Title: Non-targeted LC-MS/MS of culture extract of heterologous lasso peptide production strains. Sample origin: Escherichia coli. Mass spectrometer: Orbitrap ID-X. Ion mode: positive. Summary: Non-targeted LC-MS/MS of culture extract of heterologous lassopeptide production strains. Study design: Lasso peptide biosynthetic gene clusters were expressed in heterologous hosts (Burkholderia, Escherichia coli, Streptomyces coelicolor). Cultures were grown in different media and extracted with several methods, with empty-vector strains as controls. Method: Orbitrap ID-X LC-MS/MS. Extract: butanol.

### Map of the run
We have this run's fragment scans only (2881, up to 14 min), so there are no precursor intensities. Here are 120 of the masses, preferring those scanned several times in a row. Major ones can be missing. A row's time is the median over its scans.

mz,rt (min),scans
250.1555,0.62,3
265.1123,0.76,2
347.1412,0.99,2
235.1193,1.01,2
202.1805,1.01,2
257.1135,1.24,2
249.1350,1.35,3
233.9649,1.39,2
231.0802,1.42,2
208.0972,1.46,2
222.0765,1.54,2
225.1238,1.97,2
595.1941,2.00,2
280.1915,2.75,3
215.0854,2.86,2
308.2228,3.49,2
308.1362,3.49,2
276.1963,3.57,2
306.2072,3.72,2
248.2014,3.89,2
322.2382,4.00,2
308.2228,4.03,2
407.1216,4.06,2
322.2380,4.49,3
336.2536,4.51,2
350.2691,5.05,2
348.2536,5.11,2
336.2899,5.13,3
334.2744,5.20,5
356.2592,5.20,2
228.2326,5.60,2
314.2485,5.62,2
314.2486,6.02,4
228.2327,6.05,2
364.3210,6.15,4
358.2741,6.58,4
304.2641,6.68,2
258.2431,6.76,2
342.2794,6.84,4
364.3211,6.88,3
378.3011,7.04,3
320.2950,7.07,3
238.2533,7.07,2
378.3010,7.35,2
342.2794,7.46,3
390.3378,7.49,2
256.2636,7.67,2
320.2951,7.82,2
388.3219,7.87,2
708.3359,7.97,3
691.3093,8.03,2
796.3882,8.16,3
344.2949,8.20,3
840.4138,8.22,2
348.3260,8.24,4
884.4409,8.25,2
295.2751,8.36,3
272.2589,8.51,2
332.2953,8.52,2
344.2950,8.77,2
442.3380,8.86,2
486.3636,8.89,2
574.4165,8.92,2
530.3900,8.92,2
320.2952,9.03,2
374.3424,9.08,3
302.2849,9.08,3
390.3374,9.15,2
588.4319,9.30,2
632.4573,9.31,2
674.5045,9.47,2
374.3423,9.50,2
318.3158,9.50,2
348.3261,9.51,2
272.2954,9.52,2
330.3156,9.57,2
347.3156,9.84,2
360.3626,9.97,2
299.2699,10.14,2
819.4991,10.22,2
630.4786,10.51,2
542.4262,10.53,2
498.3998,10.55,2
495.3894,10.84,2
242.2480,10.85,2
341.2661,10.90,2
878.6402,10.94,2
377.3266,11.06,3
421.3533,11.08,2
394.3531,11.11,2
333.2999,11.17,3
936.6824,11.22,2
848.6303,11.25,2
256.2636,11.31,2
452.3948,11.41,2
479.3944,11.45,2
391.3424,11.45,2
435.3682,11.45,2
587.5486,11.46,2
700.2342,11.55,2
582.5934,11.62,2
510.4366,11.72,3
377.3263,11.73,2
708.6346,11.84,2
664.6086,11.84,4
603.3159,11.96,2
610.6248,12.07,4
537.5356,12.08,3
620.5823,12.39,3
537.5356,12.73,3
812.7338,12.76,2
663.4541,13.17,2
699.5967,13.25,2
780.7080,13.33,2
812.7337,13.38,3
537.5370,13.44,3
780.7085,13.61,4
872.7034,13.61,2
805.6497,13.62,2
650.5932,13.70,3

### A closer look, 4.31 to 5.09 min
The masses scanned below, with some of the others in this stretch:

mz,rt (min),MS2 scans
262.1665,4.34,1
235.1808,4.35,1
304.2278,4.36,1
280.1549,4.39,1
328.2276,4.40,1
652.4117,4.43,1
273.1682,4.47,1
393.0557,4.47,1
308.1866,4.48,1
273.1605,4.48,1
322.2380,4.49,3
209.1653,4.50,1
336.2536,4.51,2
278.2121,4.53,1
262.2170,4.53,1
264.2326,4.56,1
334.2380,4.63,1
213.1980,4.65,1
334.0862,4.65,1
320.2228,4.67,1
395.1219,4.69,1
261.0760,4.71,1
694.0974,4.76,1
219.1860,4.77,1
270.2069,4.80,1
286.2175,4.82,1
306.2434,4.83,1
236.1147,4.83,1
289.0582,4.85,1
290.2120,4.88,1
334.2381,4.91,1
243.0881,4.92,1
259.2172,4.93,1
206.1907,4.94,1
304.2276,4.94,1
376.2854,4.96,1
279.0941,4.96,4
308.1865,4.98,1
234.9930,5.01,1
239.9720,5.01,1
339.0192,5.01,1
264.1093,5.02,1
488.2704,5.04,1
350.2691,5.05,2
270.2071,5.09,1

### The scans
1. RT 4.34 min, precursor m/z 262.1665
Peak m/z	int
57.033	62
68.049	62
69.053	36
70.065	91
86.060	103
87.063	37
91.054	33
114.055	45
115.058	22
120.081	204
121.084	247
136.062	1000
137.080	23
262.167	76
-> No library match. Tentative formulas, best first: C13H20N5O+ 0.65. If C13H20N5O+: fragments: 136.062 C5H6N5+, 120.081 C8H10N+, 86.060 C4H8NO+, 70.065 C4H8N+, 68.049 C4H6N+, 57.033 C3H5O+.

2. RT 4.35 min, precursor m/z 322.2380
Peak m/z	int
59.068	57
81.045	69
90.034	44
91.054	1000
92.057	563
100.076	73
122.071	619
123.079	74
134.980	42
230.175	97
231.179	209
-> Ion formula C19H32NO3+; adduct and structure open. This ion alone may not settle the call.

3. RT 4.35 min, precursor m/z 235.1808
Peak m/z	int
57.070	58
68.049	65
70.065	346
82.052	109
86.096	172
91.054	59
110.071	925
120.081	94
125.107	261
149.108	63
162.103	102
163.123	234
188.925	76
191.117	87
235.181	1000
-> Ion formula probably C14H23N2O+. Estimated probability 0.64.
Peak formulas, by exact mass:
235.181 = C14H23N2O+ (precursor)
191.117 = C11H15N2O+
163.123 = C10H15N2+
125.107 = C7H13N2+
120.081 = C8H10N+
91.054 = C7H7+
86.096 = C5H12N+
70.065 = C4H8N+
68.049 = C4H6N+
57.070 = C4H9+

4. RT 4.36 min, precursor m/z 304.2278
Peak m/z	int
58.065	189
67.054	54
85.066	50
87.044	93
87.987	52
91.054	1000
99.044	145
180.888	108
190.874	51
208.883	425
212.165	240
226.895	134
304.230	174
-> Likely formula C19H30NO2 ([M]+, ion C19H30NO2+). Estimated probability 0.80.
Peak formulas, by exact mass:
304.230 = C19H30NO2+ (precursor)
212.165 = C12H22NO2+
99.044 = C5H7O2+
91.054 = C7H7+
87.044 = C4H7O2+
67.054 = C5H7+
58.065 = C3H8N+

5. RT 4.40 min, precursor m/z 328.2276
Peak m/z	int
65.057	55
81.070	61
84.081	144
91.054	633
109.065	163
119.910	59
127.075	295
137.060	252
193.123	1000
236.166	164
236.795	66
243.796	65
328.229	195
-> Ion formula C21H30NO2+; adduct and structure open. Estimated probability 0.97.
Peak formulas, by exact mass:
328.229 = C21H30NO2+ (precursor)
193.123 = C12H17O2+
137.060 = C8H9O2+
127.075 = C7H11O2+
109.065 = C7H9O+
91.054 = C7H7+
84.081 = C5H10N+
81.070 = C6H9+

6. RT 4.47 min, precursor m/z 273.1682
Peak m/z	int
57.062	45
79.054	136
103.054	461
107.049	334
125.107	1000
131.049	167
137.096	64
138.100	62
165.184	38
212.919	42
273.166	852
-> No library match. No formula scored well. Fragments with one fitting formula: 137.096 C9H13O+, 125.107 C7H13N2+, 103.054 C8H7+, 79.054 C6H7+.

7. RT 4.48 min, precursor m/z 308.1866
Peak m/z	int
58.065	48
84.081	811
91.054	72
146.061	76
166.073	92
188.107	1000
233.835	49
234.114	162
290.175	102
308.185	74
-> Likely formula C17H25NO4 ([M+H]+, ion C17H26NO4+). Estimated probability 0.73.
Peak formulas, by exact mass:
308.185 = C17H26NO4+ (precursor)
290.175 = C17H24NO3+
188.107 = C12H14NO+
146.061 = C9H8NO+
91.054 = C7H7+
84.081 = C5H10N+
58.065 = C3H8N+

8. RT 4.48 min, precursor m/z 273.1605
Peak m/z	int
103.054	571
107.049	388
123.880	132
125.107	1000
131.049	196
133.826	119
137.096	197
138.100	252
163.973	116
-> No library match. Tentative formulas, best first: C16H21N2O2+ 0.76. The first would be C16H20N2O2 as [M+H]+. If C16H21N2O2+: fragment formulas: 137.096 C9H13O+, 131.049 C9H7O+, 125.107 C7H13N2+, 107.049 C7H7O+, 103.054 C8H7+.

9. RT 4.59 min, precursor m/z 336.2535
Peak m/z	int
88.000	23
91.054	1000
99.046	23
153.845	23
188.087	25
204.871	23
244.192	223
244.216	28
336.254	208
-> Ion formula C20H34NO3+; adduct and structure open. Estimated probability 0.99.
Peak formulas, by exact mass:
336.254 = C20H34NO3+ (precursor)
91.054 = C7H7+

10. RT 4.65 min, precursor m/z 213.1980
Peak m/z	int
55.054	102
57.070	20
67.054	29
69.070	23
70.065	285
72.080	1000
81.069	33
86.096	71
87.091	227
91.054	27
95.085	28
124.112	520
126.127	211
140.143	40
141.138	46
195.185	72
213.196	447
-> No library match. No formula scored well.

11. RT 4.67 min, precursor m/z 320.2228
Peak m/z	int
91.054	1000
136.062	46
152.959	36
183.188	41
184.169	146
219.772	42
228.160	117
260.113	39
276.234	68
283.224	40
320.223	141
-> Ion formula C19H30NO3+; adduct and structure open. Estimated probability 0.99.
Peak formulas, by exact mass:
320.223 = C19H30NO3+ (precursor)
228.160 = C12H22NO3+
184.169 = C11H22NO+
91.054 = C7H7+

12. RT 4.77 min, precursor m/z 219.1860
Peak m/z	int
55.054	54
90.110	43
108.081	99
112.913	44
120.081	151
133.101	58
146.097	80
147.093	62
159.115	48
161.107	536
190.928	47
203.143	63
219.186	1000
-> Likely formula C14H22N2 ([M+H]+, ion C14H23N2+). Estimated probability 0.72.
Peak formulas, by exact mass:
219.186 = C14H23N2+ (precursor)
161.107 = C10H13N2+
146.097 = C10H12N+
133.101 = C10H13+
120.081 = C8H10N+
108.081 = C7H10N+
55.054 = C4H7+

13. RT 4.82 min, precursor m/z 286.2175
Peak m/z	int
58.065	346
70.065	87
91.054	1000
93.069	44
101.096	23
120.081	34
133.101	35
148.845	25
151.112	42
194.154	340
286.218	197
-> Likely formula C19H28NO ([M]+, ion C19H28NO+). Estimated probability 0.73.
Peak formulas, by exact mass:
286.218 = C19H28NO+ (precursor)
194.154 = C12H20NO+
151.112 = C10H15O+
93.069 = C7H9+
91.054 = C7H7+
70.065 = C4H8N+
58.065 = C3H8N+

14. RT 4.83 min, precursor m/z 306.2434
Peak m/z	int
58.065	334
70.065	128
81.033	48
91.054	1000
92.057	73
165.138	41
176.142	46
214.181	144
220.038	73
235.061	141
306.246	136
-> Likely formula C19H32NO2 ([M]+, ion C19H32NO2+). Estimated probability 0.95. Class: Benzene and substituted derivatives.
Chance of each structure for C19H32NO2 [M]+:
C[N+](C)(CCCCCCCCCC(=O)O)Cc1ccccc1 (in silico) 21%
other 79%
Peak formulas, by exact mass:
214.181 = C12H24NO2+
91.054 = C7H7+
81.033 = C5H5O+
70.065 = C4H8N+
58.065 = C3H8N+

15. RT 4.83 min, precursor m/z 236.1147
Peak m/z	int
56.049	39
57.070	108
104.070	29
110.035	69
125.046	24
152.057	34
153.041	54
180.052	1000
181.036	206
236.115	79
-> Likely formula C10H13N5O2 ([M+H]+, ion C10H14N5O2+). Estimated probability 0.98.
Peak formulas, by exact mass:
236.115 = C10H14N5O2+ (precursor)
180.052 = C6H6N5O2+
153.041 = C5H5N4O2+
110.035 = C4H4N3O+
57.070 = C4H9+

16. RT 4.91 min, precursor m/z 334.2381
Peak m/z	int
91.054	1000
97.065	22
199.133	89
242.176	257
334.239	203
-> Ion formula C20H32NO3+; adduct and structure open. Estimated probability 1.00.
Chance of each structure for C20H32NO3 [M]+:
C[N+](C)(CCCCC(=O)CCCCCC(=O)O)Cc1ccccc1 (in silico) 11%
other 89%
Peak formulas, by exact mass:
334.239 = C20H32NO3+ (precursor)
199.133 = C11H19O3+
91.054 = C7H7+

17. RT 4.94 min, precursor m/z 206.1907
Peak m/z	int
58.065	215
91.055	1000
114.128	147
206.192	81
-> Likely formula C14H23N ([M+H]+, ion C14H24N+). Estimated probability 0.91. Class: Benzene and substituted derivatives.
Chance of each structure:
N-benzylheptan-1-amine, CCCCCCCNCc1ccccc1 as [M+H]+ 6%
benzyl-dimethyl-(3-methylbutyl)azanium, CC(C)CC[N+](C)(C)Cc1ccccc1 as [M]+ 3%
Phenylpropylaminopentane, CCCNC(CCC)Cc1ccccc1 as [M+H]+ 3%
other 88%
Peak formulas, by exact mass:
206.192 = C14H24N+ (precursor)
114.128 = C7H16N+
91.055 = C7H7+
58.065 = C3H8N+

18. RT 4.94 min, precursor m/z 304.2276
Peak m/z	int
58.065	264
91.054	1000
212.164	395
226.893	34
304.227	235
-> Ion formula C19H30NO2+; adduct and structure open. Estimated probability 1.00.
Peak formulas, by exact mass:
304.227 = C19H30NO2+ (precursor)
212.164 = C12H22NO2+
91.054 = C7H7+
58.065 = C3H8N+

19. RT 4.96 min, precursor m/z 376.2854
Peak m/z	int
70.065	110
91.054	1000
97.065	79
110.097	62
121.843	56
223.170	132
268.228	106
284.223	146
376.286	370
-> Ion formula C23H38NO3+; adduct and structure open. Estimated probability 1.00.
Peak formulas, by exact mass:
376.286 = C23H38NO3+ (precursor)
284.223 = C16H30NO3+
268.228 = C16H30NO2+
223.170 = C14H23O2+
110.097 = C7H12N+
97.065 = C6H9O+
91.054 = C7H7+
70.065 = C4H8N+

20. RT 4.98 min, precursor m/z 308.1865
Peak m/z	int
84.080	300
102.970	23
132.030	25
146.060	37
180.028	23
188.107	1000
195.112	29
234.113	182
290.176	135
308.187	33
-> Likely formula C17H25NO4 ([M+H]+, ion C17H26NO4+). Estimated probability 0.73.
Peak formulas, by exact mass:
308.187 = C17H26NO4+ (precursor)
234.113 = C13H16NO3+
188.107 = C12H14NO+
84.080 = C5H10N+

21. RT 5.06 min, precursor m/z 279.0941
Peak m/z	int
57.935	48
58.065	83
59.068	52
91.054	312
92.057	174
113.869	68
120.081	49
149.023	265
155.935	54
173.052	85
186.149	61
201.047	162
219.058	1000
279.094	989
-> Ion formula C18H16OP+; adduct and structure open.

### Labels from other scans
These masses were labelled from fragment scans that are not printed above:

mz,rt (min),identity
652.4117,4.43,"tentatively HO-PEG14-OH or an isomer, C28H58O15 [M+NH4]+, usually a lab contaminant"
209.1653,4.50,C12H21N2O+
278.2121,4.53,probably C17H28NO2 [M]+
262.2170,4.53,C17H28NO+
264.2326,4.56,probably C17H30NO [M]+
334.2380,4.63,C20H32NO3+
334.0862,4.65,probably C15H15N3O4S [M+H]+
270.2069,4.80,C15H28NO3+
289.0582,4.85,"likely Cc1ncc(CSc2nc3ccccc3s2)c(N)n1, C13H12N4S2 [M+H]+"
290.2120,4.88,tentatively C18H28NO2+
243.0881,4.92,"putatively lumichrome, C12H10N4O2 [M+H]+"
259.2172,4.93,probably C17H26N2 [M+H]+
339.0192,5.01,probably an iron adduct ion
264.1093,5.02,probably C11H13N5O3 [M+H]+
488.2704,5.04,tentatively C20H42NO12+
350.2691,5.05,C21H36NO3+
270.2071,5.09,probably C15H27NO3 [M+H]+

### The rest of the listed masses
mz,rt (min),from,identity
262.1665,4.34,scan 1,not assigned
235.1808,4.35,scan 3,tentatively C14H23N2O+
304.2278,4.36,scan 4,probably C19H30NO2 [M]+
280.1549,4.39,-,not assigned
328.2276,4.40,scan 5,C21H30NO2+
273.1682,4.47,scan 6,not assigned
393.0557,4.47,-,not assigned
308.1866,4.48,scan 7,probably C17H25NO4 [M+H]+
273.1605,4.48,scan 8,not assigned
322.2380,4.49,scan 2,probably C19H32NO3+
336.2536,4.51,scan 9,C20H34NO3+
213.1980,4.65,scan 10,not assigned
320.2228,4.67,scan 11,C19H30NO3+
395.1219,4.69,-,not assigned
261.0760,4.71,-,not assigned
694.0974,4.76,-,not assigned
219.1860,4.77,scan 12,probably C14H22N2 [M+H]+
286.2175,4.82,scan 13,probably C19H28NO [M]+
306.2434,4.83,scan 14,probably C19H32NO2 [M]+
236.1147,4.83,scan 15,probably C10H13N5O2 [M+H]+
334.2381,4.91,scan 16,C20H32NO3+
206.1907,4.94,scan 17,probably C14H23N [M+H]+
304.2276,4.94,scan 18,C19H30NO2+
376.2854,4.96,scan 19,C23H38NO3+
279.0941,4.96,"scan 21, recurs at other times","probably C18H16OP+ (perhaps background, or a peak's tail)"
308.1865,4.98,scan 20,probably C17H25NO4 [M+H]+
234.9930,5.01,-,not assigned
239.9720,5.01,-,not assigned